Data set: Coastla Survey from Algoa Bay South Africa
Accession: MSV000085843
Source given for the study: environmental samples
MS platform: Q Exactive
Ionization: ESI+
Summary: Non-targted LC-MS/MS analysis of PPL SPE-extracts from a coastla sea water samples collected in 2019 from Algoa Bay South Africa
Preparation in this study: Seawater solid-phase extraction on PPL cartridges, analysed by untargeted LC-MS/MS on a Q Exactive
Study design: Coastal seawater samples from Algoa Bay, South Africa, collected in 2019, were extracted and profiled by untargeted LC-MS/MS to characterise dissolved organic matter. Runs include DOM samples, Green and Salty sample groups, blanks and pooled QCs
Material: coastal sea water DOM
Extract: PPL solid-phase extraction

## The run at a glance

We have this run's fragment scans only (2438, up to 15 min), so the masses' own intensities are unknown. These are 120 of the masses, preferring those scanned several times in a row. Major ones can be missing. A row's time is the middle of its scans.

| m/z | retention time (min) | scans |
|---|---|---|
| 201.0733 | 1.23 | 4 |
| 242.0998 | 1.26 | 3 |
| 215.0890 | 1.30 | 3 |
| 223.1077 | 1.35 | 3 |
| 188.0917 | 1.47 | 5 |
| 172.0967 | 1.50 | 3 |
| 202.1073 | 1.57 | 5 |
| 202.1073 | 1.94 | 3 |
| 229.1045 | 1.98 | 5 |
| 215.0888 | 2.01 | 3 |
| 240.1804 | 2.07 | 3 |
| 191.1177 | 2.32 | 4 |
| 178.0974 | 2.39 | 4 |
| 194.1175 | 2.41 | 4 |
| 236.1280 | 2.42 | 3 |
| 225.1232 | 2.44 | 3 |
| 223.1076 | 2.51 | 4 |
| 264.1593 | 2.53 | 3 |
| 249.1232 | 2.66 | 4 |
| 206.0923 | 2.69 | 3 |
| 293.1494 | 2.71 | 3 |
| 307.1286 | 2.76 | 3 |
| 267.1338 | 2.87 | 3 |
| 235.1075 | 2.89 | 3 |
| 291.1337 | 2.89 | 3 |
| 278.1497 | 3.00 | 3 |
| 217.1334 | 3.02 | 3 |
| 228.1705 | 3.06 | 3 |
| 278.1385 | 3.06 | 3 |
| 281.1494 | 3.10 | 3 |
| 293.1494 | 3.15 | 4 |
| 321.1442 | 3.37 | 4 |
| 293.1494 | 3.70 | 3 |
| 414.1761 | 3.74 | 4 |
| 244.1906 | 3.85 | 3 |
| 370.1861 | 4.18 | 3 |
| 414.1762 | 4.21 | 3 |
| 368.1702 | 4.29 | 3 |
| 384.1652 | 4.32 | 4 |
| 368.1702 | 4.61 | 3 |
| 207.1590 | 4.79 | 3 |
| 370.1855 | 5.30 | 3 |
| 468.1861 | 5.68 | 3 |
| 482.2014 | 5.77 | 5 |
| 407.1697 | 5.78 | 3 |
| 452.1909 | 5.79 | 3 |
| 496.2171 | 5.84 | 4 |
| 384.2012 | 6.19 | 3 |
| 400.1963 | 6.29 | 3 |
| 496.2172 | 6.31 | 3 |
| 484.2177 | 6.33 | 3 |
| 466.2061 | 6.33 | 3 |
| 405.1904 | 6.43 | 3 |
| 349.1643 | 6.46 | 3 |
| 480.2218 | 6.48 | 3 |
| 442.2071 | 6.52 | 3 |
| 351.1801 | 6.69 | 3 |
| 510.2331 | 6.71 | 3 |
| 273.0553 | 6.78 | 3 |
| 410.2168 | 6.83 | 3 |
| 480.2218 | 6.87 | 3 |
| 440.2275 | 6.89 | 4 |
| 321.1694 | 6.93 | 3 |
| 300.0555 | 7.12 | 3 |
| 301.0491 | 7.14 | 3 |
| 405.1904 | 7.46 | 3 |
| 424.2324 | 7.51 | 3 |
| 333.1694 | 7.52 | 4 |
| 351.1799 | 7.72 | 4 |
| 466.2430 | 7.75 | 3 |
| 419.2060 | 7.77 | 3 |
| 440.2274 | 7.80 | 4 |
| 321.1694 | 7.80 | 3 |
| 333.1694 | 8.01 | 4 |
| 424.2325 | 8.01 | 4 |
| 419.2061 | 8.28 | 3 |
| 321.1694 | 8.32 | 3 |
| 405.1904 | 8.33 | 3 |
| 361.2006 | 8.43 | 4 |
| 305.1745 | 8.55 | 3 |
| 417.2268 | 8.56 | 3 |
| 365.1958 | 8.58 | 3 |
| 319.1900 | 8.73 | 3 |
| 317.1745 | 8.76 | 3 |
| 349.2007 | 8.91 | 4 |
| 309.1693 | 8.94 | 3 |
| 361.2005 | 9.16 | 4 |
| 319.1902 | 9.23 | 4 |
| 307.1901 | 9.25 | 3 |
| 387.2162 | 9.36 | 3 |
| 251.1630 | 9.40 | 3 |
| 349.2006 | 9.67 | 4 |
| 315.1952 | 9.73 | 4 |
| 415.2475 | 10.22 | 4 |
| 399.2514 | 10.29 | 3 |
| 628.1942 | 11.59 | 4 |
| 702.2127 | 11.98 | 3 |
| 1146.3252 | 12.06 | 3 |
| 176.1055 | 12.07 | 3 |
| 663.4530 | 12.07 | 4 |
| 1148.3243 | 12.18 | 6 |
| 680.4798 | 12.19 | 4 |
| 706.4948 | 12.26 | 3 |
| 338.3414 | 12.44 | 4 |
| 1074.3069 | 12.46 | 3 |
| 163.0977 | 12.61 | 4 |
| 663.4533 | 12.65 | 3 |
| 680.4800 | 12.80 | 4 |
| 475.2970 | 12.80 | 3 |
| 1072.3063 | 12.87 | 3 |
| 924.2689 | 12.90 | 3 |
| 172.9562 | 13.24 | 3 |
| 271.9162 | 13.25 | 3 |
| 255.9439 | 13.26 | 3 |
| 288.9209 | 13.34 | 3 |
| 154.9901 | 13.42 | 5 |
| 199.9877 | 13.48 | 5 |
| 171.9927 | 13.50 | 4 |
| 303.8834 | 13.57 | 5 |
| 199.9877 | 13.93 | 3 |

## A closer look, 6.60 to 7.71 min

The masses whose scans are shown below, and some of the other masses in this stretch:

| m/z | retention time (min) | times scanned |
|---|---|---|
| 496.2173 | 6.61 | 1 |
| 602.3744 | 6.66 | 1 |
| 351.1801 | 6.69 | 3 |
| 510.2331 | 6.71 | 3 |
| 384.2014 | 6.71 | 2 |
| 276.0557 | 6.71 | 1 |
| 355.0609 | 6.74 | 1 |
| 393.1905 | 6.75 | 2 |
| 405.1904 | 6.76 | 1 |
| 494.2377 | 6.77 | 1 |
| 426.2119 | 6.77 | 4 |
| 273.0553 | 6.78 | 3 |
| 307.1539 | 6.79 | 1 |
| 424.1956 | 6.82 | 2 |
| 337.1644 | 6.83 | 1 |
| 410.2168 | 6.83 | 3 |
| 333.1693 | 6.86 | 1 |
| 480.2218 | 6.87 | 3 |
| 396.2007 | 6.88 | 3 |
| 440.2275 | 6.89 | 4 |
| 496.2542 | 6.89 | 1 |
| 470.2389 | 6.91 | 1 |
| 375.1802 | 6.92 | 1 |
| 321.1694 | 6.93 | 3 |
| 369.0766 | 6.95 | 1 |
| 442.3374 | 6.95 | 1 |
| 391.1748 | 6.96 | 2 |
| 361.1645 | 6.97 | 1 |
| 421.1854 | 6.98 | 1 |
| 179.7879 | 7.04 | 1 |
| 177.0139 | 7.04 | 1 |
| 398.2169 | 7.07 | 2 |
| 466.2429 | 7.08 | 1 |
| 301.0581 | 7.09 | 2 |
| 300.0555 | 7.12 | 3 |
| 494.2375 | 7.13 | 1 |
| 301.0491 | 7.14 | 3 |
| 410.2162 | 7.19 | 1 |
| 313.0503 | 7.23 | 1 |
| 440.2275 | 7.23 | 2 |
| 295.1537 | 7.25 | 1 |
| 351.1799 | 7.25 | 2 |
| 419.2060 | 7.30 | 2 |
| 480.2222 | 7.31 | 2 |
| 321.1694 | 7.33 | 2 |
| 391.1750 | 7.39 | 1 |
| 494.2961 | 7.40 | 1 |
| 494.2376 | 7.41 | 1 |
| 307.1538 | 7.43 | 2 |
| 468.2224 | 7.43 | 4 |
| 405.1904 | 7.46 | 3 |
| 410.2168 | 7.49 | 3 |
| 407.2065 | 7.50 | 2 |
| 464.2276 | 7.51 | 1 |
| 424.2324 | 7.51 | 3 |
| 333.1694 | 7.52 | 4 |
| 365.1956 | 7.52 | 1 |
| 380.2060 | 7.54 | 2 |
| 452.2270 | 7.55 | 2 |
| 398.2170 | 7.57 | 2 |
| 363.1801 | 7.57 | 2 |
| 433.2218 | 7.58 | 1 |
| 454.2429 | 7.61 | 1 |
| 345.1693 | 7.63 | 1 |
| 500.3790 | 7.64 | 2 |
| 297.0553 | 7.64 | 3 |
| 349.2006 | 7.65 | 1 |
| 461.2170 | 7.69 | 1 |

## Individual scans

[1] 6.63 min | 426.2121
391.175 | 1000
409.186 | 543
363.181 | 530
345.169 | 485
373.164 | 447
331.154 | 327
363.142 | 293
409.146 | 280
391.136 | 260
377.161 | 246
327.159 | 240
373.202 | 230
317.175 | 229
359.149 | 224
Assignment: C21H32NO8+; most likely C21H28O8 as [M+NH4]+. No structure assigned. (p = 0.96).
Peak formulas, by exact mass:
  409.186: C21H29O8+ loss of NH3
  391.175: C21H27O7+ loss of H2O + NH3
  373.164: C21H25O6+ loss of 2 H2O + NH3
  363.181: C20H27O6+ loss of CH5NO2
  359.149: C20H23O6+
  345.169: C20H25O5+
  331.154: C19H23O5+
  327.159: C20H23O4+
  317.175: C19H25O4+

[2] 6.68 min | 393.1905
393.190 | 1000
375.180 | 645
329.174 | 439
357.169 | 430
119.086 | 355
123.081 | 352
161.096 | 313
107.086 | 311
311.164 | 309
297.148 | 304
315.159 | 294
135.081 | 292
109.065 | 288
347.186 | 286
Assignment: The ion is C21H29O7+. (p = 1.00).
Peak formulas, by exact mass:
  393.190: C21H29O7+ precursor
  375.180: C21H27O6+ loss of H2O
  357.169: C21H25O5+ loss of 2 H2O
  347.186: C20H27O5+ loss of CH2O2
  329.174: C20H25O4+ loss of CH2O2 + H2O
  315.159: C19H23O4+ loss of C2H6O3
  311.164: C20H23O3+
  297.148: C19H21O3+
  119.086: C9H11+
  109.065: C7H9O+
  107.086: C8H11+

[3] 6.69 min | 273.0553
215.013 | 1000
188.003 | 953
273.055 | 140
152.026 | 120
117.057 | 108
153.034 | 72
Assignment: Tentative composition C12H15Cl2N2O+. (p = 0.81).
Peak formulas, by exact mass:
  273.055: C12H15Cl2N2O+ precursor
  215.013: C9H9Cl2N2+ loss of C3H6O
  188.003: C8H8Cl2N+ loss of C4H7NO
  152.026: C8H7ClN+
  117.057: C8H7N+•

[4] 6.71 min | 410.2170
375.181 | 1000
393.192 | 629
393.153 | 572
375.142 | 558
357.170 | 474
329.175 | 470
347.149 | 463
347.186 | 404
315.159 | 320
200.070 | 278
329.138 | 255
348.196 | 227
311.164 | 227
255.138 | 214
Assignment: The ion is C21H32NO7+. (p = 1.00).
Peak formulas, by exact mass:
  393.192: C21H29O7+ loss of NH3
  375.181: C21H27O6+ loss of H2O + NH3
  357.170: C21H25O5+ loss of 2 H2O + NH3
  347.186: C20H27O5+ loss of CH5NO2
  347.149: C19H23O6+
  329.175: C20H25O4+
  329.138: C19H21O5+
  315.159: C19H23O4+
  311.164: C20H23O3+
  200.070: C12H10NO2+

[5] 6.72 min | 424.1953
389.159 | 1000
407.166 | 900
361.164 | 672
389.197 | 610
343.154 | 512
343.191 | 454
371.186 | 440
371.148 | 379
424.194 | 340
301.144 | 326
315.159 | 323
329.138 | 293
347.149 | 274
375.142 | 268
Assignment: C21H30NO8+; most likely C21H26O8 as [M+NH4]+. No structure assigned. (p = 0.92).
Peak formulas, by exact mass:
  424.194: C21H30NO8+ precursor
  389.159: C21H25O7+ loss of H2O + NH3
  371.148: C21H23O6+ loss of 2 H2O + NH3
  361.164: C20H25O6+ loss of CH5NO2
  347.149: C19H23O6+ loss of C2H7NO2
  343.154: C20H23O5+
  329.138: C19H21O5+
  315.159: C19H23O4+
  301.144: C18H21O4+

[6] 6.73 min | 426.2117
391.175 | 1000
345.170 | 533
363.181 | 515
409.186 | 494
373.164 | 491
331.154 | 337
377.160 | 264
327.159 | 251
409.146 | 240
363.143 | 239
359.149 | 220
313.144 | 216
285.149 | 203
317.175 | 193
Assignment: C21H32NO8+; most likely C21H28O8 as [M+NH4]+. No structure assigned. (p = 0.96).
Peak formulas, by exact mass:
  409.186: C21H29O8+ loss of NH3
  391.175: C21H27O7+ loss of H2O + NH3
  377.160: C20H25O7+
  373.164: C21H25O6+ loss of 2 H2O + NH3
  363.181: C20H27O6+ loss of CH5NO2
  359.149: C20H23O6+
  345.170: C20H25O5+
  331.154: C19H23O5+
  327.159: C20H23O4+
  317.175: C19H25O4+
  313.144: C19H21O4+
  285.149: C18H21O3+

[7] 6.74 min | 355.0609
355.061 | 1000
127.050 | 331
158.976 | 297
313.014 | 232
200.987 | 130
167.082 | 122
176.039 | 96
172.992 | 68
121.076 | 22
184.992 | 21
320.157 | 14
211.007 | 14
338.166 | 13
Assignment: C16H17Cl2N2O3+; most likely C16H16Cl2N2O3 as [M+H]+. No structure assigned. (p = 0.90). Likely class: Benzene and substituted derivatives.
Peak formulas, by exact mass:
  355.061: C16H17Cl2N2O3+ precursor
  313.014: C13H11Cl2N2O3+ loss of C3H6
  211.007: C11H9Cl2+
  200.987: C9H7Cl2O+
  184.992: C9H7Cl2+
  176.039: C11H9Cl+•
  172.992: C8H7Cl2+
  167.082: C8H11N2O2+
  158.976: C7H5Cl2+
  127.050: C5H7N2O2+
  121.076: C7H9N2+

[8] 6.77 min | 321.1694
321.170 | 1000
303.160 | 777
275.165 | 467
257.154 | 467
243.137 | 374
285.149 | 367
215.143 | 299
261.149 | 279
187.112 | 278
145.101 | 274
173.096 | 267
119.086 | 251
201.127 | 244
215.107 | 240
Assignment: The ion is C18H25O5+. (p = 1.00).
Peak formulas, by exact mass:
  321.170: C18H25O5+ precursor
  303.160: C18H23O4+ loss of H2O
  285.149: C18H21O3+ loss of 2 H2O
  275.165: C17H23O3+ loss of CH2O2
  261.149: C16H21O3+ loss of C2H4O2
  257.154: C17H21O2+ loss of CH2O2 + H2O
  243.137: C16H19O2+ loss of C2H6O3
  215.143: C15H19O+
  215.107: C14H15O2+
  201.127: C14H17O+
  187.112: C13H15O+
  119.086: C9H11+

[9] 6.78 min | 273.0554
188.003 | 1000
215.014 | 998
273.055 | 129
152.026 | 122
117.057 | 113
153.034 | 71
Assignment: Tentative composition C12H15Cl2N2O+. (p = 0.81).
Peak formulas, by exact mass:
  273.055: C12H15Cl2N2O+ precursor
  215.014: C9H9Cl2N2+ loss of C3H6O
  188.003: C8H8Cl2N+ loss of C4H7NO
  152.026: C8H7ClN+
  117.057: C8H7N+•

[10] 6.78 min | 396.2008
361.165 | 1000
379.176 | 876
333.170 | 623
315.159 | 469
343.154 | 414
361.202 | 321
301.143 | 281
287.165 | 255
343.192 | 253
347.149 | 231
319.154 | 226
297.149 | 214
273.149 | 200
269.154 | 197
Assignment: C20H30NO7+; most likely C20H26O7 as [M+NH4]+. No structure assigned. (p = 0.97).
Peak formulas, by exact mass:
  379.176: C20H27O7+ loss of NH3
  361.165: C20H25O6+ loss of H2O + NH3
  347.149: C19H23O6+
  343.154: C20H23O5+ loss of 2 H2O + NH3
  333.170: C19H25O5+ loss of CH5NO2
  319.154: C18H23O5+ loss of C2H7NO2
  315.159: C19H23O4+
  301.143: C18H21O4+
  297.149: C19H21O3+
  287.165: C18H23O3+
  273.149: C17H21O3+
  269.154: C18H21O2+

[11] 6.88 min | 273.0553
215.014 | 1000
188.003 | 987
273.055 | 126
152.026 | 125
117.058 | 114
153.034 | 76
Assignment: Tentative composition C12H15Cl2N2O+. (p = 0.81).
Peak formulas, by exact mass:
  273.055: C12H15Cl2N2O+ precursor
  215.014: C9H9Cl2N2+ loss of C3H6O
  188.003: C8H8Cl2N+ loss of C4H7NO
  152.026: C8H7ClN+
  117.058: C8H7N+•

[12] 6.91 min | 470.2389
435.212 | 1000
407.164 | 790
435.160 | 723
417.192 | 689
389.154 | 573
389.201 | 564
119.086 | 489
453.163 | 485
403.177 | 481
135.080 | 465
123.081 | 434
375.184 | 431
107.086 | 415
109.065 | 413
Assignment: Tentative composition C23H36NO9+. This ion alone may not settle the call. (p = 0.64).
Peak formulas, by exact mass:
  417.192: C23H29O7+ loss of 2 H2O + NH3
  119.086: C9H11+
  109.065: C7H9O+
  107.086: C8H11+

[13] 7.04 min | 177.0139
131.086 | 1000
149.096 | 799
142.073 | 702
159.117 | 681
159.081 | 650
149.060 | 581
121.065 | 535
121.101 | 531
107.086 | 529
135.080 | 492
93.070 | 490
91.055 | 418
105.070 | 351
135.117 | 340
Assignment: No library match. No confident formula.

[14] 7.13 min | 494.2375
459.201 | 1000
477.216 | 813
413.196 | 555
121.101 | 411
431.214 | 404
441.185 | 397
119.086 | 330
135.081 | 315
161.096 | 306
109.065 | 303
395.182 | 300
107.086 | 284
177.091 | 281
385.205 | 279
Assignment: C25H36NO9+; most likely C25H32O9 as [M+NH4]+. No structure assigned. (p = 0.95).
Peak formulas, by exact mass:
  459.201: C25H31O8+ loss of H2O + NH3
  413.196: C24H29O6+
  177.091: C11H13O2+
  119.086: C9H11+
  109.065: C7H9O+
  107.086: C8H11+

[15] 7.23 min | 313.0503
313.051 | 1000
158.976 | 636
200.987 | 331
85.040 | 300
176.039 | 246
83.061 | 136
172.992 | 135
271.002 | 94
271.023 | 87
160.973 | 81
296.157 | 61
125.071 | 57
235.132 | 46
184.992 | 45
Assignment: C14H15Cl2N2O2+; most likely C14H14Cl2N2O2 as [M+H]+. No structure assigned. (p = 0.99). Likely class: Benzene and substituted derivatives.
Peak formulas, by exact mass:
  313.051: C14H15Cl2N2O2+ precursor
  200.987: C9H7Cl2O+
  184.992: C9H7Cl2+
  176.039: C11H9Cl+•
  172.992: C8H7Cl2+
  158.976: C7H5Cl2+
  125.071: C6H9N2O+
  85.040: C3H5N2O+
  83.061: C4H7N2+

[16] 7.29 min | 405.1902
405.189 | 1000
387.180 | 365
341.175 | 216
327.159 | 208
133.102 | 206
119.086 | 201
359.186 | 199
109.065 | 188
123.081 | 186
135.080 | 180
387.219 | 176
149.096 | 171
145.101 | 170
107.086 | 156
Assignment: The ion is C22H29O7+. (p = 0.99).
Peak formulas, by exact mass:
  405.189: C22H29O7+ precursor
  387.180: C22H27O6+ loss of H2O
  359.186: C21H27O5+ loss of CH2O2
  341.175: C21H25O4+ loss of CH2O2 + H2O
  327.159: C20H23O4+ loss of C2H6O3
  119.086: C9H11+
  109.065: C7H9O+
  107.086: C8H11+

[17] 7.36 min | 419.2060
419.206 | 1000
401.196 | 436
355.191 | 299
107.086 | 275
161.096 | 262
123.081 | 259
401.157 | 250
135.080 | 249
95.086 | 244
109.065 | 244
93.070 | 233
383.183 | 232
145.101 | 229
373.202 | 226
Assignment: C23H31O7+; most likely C23H30O7 as [M+H]+. No structure assigned. (p = 0.83).
Peak formulas, by exact mass:
  419.206: C23H31O7+ precursor
  401.196: C23H29O6+ loss of H2O
  373.202: C22H29O5+ loss of CH2O2
  355.191: C22H27O4+ loss of CH2O2 + H2O
  109.065: C7H9O+
  107.086: C8H11+
  95.086: C7H11+
  93.070: C7H9+

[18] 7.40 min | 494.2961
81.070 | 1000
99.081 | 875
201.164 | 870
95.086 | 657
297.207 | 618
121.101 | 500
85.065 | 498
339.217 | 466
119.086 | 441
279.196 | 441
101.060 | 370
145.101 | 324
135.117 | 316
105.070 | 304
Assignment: C23H44NO10+; most likely C23H40O10 as [M+NH4]+. No structure assigned. (p = 0.93).
Peak formulas, by exact mass:
  297.207: C17H29O4+
  201.164: C15H21+
  135.117: C10H15+
  119.086: C9H11+
  105.070: C8H9+
  101.060: C5H9O2+
  99.081: C6H11O+
  95.086: C7H11+
  85.065: C5H9O+
  81.070: C6H9+

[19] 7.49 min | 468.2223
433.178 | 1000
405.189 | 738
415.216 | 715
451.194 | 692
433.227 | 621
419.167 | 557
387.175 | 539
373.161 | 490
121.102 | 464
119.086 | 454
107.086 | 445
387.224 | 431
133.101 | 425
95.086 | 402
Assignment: The ion is C23H34NO9+. This scan alone may not settle the call. (p = 0.97).
Peak formulas, by exact mass:
  119.086: C9H11+
  107.086: C8H11+
  95.086: C7H11+

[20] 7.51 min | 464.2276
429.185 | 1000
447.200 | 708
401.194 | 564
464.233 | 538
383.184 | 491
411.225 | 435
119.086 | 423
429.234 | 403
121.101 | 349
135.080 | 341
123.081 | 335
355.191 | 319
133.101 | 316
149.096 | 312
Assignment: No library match. No confident formula. By mass alone: 119.086 C9H11+.

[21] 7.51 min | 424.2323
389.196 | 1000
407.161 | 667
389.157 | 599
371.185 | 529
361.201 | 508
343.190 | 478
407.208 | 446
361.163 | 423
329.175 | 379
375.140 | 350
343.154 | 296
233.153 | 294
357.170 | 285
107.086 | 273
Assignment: C22H34NO7+; most likely C22H30O7 as [M+NH4]+. No structure assigned. (p = 0.87).
Peak formulas, by exact mass:
  389.196: C22H29O6+ loss of H2O + NH3
  371.185: C22H27O5+ loss of 2 H2O + NH3
  361.201: C21H29O5+ loss of CH5NO2
  357.170: C21H25O5+
  343.190: C21H27O4+
  343.154: C20H23O5+
  329.175: C20H25O4+
  233.153: C15H21O2+
  107.086: C8H11+

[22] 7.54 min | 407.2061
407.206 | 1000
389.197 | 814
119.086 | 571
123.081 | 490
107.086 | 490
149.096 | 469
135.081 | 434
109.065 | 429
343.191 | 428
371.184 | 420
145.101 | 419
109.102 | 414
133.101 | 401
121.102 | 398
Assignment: Comes out with scan 21, and together they fit one molecule, C22H30O7, as [M+NH4]+ there and [M+H]+ here. That would make the ion C22H31O7+.
Peak formulas, by exact mass:
  407.206: C22H31O7+ precursor
  389.197: C22H29O6+ loss of H2O
  343.191: C21H27O4+ loss of CH2O2 + H2O
  119.086: C9H11+
  109.102: C8H13+
  109.065: C7H9O+
  107.086: C8H11+

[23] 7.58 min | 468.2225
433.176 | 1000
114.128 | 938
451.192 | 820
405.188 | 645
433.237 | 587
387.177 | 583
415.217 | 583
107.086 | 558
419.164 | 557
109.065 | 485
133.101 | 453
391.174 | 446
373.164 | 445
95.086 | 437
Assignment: The ion is C23H34NO9+. (p = 0.99).
Peak formulas, by exact mass:
  391.174: C21H27O7+ loss of C2H7NO2
  373.164: C21H25O6+
  109.065: C7H9O+
  107.086: C8H11+
  95.086: C7H11+

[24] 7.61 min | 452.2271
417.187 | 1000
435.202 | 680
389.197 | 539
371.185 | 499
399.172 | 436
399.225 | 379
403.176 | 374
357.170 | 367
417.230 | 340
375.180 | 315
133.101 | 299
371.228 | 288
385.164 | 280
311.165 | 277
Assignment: The ion is C23H34NO8+. (p = 1.00).
Peak formulas, by exact mass:
  435.202: C23H31O8+ loss of NH3
  403.176: C22H27O7+
  399.225: C20H33NO7+•
  389.197: C22H29O6+ loss of CH5NO2
  385.164: C22H25O6+
  375.180: C21H27O6+ loss of C2H7NO2
  371.185: C22H27O5+
  357.170: C21H25O5+
  311.165: C20H23O3+

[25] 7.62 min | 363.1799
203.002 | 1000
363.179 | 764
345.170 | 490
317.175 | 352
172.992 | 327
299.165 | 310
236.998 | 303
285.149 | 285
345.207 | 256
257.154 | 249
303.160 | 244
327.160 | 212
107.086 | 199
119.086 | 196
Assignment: C20H27O6+; most likely C20H26O6 as [M+H]+. No structure assigned. (p = 0.92).
Peak formulas, by exact mass:
  363.179: C20H27O6+ precursor
  345.170: C20H25O5+ loss of H2O
  327.160: C20H23O4+ loss of 2 H2O
  317.175: C19H25O4+ loss of CH2O2
  303.160: C18H23O4+ loss of C2H4O2
  299.165: C19H23O3+ loss of CH2O2 + H2O
  285.149: C18H21O3+ loss of C2H6O3
  257.154: C17H21O2+
  119.086: C9H11+
  107.086: C8H11+

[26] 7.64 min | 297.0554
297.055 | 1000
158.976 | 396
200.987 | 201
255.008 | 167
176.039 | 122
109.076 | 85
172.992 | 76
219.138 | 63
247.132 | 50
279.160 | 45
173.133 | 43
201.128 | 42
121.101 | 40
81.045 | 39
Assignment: [M+H]+ of C14H14Cl2N2O: imazalil, C=CCOC(Cn1ccnc1)c1ccc(Cl)cc1Cl, or an isomer much like it. (p = 1.00). Likely class: Benzene and substituted derivatives.
Candidates for C14H14Cl2N2O [M+H]+, with the chance of each:
  imazalil, C=CCOC(Cn1ccnc1)c1ccc(Cl)cc1Cl 0.25
  other 0.75
Peak formulas, by exact mass:
  297.055: C14H15Cl2N2O+ precursor
  255.008: C11H9Cl2N2O+ loss of C3H6
  200.987: C9H7Cl2O+ loss of C5H8N2
  176.039: C11H9Cl+•
  172.992: C8H7Cl2+
  158.976: C7H5Cl2+
  109.076: C6H9N2+
  81.045: C4H5N2+

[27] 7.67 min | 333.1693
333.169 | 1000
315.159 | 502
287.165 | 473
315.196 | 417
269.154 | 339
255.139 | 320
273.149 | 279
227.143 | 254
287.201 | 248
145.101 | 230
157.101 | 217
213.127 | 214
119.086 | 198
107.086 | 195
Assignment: The ion is C19H25O5+. (p = 1.00).
Peak formulas, by exact mass:
  333.169: C19H25O5+ precursor
  315.159: C19H23O4+ loss of H2O
  287.165: C18H23O3+ loss of CH2O2
  273.149: C17H21O3+ loss of C2H4O2
  269.154: C18H21O2+ loss of CH2O2 + H2O
  255.139: C17H19O2+ loss of C2H6O3
  227.143: C16H19O+
  213.127: C15H17O+
  157.101: C12H13+
  119.086: C9H11+
  107.086: C8H11+

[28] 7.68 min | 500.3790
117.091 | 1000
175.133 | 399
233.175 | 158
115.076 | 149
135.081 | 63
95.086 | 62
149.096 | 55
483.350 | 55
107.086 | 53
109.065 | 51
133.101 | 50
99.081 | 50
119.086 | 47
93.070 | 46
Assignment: [M+NH4]+ of C24H50O9, probably PPG (8), CC(O)COC(C)COC(C)COC(C)COC(C)COC(C)COC(C)COC(C)CO. (p = 0.72).
Candidates for C24H50O9 [M+NH4]+, with the chance of each:
  PPG (8), CC(O)COC(C)COC(C)COC(C)COC(C)COC(C)COC(C)COC(C)CO 0.72
  OCCCOCCCOCCCOCCCOCCCOCCCOCCCOCCCO 0.05
  CC(O)COC(C)COC(C)COC(C)COCC(C)OCC(C)OCC(C)OCC(C)O 0.04
  other 0.19
Peak formulas, by exact mass:
  233.175: C12H25O4+
  175.133: C9H19O3+
  119.086: C9H11+
  117.091: C6H13O2+
  115.076: C6H11O2+
  109.065: C7H9O+
  107.086: C8H11+
  99.081: C6H11O+
  95.086: C7H11+
  93.070: C7H9+

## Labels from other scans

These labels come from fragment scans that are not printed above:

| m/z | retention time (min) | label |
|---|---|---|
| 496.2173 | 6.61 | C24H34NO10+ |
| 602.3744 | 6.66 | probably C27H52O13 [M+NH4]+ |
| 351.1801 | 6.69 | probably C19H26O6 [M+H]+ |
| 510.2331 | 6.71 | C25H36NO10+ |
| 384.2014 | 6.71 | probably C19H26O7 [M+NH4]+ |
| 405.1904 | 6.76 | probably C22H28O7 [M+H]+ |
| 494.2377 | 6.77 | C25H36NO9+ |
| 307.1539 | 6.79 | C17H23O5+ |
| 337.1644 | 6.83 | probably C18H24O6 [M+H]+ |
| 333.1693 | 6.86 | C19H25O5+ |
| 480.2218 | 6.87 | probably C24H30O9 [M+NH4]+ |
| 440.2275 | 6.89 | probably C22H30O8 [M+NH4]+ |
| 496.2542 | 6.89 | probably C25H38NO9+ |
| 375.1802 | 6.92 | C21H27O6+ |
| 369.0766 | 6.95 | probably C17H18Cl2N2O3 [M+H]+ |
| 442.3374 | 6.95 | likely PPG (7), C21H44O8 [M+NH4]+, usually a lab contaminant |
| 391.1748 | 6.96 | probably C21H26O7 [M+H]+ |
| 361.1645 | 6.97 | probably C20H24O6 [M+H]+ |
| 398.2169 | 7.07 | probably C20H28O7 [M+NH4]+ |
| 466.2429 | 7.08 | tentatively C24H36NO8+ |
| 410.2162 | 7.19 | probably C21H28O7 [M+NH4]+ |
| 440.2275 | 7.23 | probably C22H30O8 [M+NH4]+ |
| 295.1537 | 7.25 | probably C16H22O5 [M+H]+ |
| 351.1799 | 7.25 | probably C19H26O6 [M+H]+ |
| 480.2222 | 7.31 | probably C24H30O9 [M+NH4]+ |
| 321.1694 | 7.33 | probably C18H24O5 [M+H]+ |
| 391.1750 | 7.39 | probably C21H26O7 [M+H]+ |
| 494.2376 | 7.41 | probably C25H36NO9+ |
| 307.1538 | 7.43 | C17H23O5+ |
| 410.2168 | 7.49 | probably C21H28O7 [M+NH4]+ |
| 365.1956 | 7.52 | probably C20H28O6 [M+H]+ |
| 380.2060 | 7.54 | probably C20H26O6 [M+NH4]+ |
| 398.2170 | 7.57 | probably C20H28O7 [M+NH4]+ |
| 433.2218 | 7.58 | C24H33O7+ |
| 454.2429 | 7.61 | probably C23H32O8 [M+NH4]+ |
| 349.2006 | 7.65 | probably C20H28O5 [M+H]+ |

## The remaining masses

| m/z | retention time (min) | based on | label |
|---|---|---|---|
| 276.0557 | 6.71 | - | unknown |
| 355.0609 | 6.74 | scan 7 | probably C16H16Cl2N2O3 [M+H]+ |
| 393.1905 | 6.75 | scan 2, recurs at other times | C21H29O7+ (perhaps background, or a peak's tail) |
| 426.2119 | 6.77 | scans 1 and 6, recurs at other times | probably C21H28O8 [M+NH4]+ (perhaps background, or a peak's tail) |
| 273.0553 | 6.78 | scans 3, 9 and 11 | tentatively C12H15Cl2N2O+ |
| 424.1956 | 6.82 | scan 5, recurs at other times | probably C21H26O8 [M+NH4]+ (perhaps background, or a peak's tail) |
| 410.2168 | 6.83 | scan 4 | C21H32NO7+ |
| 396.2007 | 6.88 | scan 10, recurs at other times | probably C20H26O7 [M+NH4]+ (perhaps background, or a peak's tail) |
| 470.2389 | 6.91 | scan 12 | tentatively C23H36NO9+ |
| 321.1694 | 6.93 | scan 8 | C18H25O5+ |
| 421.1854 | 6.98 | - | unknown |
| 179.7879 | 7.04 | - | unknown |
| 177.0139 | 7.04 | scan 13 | unknown |
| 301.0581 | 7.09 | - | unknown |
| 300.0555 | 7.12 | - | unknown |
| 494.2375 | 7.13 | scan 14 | probably C25H32O9 [M+NH4]+ |
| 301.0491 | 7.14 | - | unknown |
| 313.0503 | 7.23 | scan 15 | probably C14H14Cl2N2O2 [M+H]+ |
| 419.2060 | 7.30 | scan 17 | probably C23H30O7 [M+H]+ |
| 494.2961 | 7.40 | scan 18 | probably C23H40O10 [M+NH4]+ |
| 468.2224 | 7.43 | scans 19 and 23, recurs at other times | probably C23H34NO9+ (perhaps background, or a peak's tail) |
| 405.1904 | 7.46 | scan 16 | C22H29O7+ |
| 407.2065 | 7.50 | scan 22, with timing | probably [M+H]+ of the molecule that gives 424.2324 (C22H30O7) |
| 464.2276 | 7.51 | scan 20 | unknown |
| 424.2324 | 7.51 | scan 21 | probably C22H30O7 [M+NH4]+ |
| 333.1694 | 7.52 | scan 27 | C19H25O5+ |
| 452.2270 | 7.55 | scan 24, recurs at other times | C23H34NO8+ (perhaps background, or a peak's tail) |
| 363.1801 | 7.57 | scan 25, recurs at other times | probably C20H26O6 [M+H]+ (perhaps background, or a peak's tail) |
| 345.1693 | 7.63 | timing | probably [M+H-2H2O]+ of the molecule that gives 398.2170 (C20H28O7) |
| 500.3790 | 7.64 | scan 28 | likely PPG (8), C24H50O9 [M+NH4]+, usually a lab contaminant |
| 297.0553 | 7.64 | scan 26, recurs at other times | imazalil or an isomer, C14H14Cl2N2O [M+H]+ (perhaps background, or a peak's tail) |
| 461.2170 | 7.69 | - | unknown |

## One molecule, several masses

- At 7.51 min, 2 masses probably come from one molecule, C22H30O7: 424.2324 [M+NH4]+ and 407.2065 [M+H]+.
- At 7.57 min, 2 masses probably come from one molecule, C20H28O7: 398.2170 [M+NH4]+ and 345.1693 [M+H-2H2O]+.